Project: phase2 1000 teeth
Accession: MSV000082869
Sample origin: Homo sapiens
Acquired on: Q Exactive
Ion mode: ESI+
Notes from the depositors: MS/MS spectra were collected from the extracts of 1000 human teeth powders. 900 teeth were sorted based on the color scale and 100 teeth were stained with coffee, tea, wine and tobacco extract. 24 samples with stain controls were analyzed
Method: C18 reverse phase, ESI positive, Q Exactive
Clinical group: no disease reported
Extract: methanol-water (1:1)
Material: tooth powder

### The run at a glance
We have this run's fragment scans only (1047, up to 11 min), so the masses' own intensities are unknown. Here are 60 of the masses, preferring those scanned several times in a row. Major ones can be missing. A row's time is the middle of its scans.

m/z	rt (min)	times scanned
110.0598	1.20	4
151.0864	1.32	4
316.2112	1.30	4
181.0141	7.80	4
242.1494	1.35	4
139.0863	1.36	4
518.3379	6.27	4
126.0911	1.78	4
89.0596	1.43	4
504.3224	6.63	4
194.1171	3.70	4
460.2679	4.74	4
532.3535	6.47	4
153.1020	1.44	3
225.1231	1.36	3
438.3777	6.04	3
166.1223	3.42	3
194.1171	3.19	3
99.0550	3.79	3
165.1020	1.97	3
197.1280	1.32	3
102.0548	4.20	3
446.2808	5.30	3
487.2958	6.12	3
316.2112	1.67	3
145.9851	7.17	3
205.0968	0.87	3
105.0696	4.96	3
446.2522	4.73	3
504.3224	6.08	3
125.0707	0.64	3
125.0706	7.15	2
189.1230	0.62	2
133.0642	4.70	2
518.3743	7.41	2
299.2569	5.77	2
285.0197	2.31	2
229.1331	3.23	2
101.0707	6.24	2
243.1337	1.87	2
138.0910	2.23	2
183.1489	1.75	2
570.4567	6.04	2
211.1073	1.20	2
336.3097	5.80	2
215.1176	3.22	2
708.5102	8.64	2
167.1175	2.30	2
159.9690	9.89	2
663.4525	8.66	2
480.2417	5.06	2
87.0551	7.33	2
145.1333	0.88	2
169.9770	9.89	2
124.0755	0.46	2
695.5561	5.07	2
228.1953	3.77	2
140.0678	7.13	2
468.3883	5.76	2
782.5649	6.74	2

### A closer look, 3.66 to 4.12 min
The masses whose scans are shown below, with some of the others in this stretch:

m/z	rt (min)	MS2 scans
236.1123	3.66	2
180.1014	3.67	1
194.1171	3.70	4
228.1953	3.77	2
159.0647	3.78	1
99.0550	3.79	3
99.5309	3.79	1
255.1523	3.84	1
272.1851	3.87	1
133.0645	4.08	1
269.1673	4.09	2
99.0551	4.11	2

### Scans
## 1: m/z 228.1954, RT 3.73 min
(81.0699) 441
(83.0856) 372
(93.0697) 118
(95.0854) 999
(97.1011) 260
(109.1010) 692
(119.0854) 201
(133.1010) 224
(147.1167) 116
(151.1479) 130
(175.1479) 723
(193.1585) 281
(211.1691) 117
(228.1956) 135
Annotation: The ion is C13H26NO2+. Class: Fatty Acyls.
Fragment ions:
- 81.0699 C6H9+
- 83.0856 C6H11+
- 93.0697 C7H9+
- 95.0854 C7H11+
- 97.1011 C7H13+
- 109.1010 C8H13+
- 119.0854 C9H11+
- 133.1010 C10H13+
- 147.1167 C11H15+
- 151.1479 C11H19+ loss of C2H7NO2
- 175.1479 C13H19+ loss of 2 H2O + NH3
- 193.1585 C13H21O+ loss of H2O + NH3
- 211.1691 C13H23O2+ loss of NH3
- 228.1956 precursor

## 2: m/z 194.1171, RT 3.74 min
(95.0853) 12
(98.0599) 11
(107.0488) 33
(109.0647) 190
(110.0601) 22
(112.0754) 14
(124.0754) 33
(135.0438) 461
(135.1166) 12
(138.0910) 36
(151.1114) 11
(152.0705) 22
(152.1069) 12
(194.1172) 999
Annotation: The ion is C11H16NO2+.
Fragment ions:
- 107.0488 C7H7O+ loss of C4H9NO
- 109.0647 C7H9O+ loss of C4H7NO
- 110.0601 C6H8NO+ loss of C5H8O
- 124.0754 C7H10NO+ loss of C4H6O
- 135.0438 C8H7O2+ loss of C3H9N
- 138.0910 C8H12NO+ loss of C3H4O
- 152.0705 C8H10NO2+ loss of C3H6
- 194.1172 precursor

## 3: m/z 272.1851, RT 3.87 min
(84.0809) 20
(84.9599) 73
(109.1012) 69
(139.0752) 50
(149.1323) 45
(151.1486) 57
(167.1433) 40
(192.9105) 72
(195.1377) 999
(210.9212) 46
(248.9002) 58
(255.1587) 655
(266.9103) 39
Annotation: The ion is C14H26NO4+.
Fragment ions:
- 109.1012 C8H13+
- 139.0752 C8H11O2+
- 149.1323 C11H17+
- 151.1486 C11H19+
- 195.1377 C12H19O2+ loss of C2H7NO2
- 255.1587 C14H23O4+ loss of NH3

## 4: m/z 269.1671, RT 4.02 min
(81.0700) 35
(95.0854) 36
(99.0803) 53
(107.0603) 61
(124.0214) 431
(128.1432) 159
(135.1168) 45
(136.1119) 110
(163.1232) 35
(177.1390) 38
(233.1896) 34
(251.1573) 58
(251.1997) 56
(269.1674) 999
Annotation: Formula C14H24N2OS ([M+H]+), rings plus double bonds: 4. No structure assigned.
Fragment ions:
- 81.0700 C6H9+
- 95.0854 C7H11+
- 99.0803 C6H11O+
- 107.0603 C6H7N2+
- 124.0214 C6H6NS+
- 128.1432 C8H18N+
- 135.1168 C10H15+
- 136.1119 C9H14N+
- 163.1232 C10H15N2+
- 177.1390 C11H17N2+ loss of C3H8OS
- 251.1573 C14H23N2S+ loss of H2O
- 269.1674 precursor

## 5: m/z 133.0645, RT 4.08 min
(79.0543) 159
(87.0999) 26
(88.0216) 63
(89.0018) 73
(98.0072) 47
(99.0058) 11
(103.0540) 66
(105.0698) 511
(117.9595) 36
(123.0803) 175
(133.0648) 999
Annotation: The ion is C9H9O+. Class: Benzene and substituted derivatives.
Fragment ions:
- 79.0543 C6H7+ loss of C3H2O
- 103.0540 C8H7+ loss of CH2O
- 105.0698 C8H9+ loss of CO
- 133.0648 precursor

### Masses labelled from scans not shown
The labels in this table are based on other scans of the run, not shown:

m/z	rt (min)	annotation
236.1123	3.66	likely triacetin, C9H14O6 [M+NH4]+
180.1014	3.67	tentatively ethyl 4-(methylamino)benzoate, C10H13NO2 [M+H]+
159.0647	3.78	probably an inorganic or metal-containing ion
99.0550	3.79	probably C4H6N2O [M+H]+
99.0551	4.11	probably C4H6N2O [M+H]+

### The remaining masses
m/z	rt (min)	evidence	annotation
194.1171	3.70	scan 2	C11H16NO2+
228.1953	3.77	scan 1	C13H26NO2+
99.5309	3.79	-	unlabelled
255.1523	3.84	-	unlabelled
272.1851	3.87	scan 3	C14H26NO4+
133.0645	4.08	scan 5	C9H9O+
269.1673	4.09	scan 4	probably C14H24N2OS [M+H]+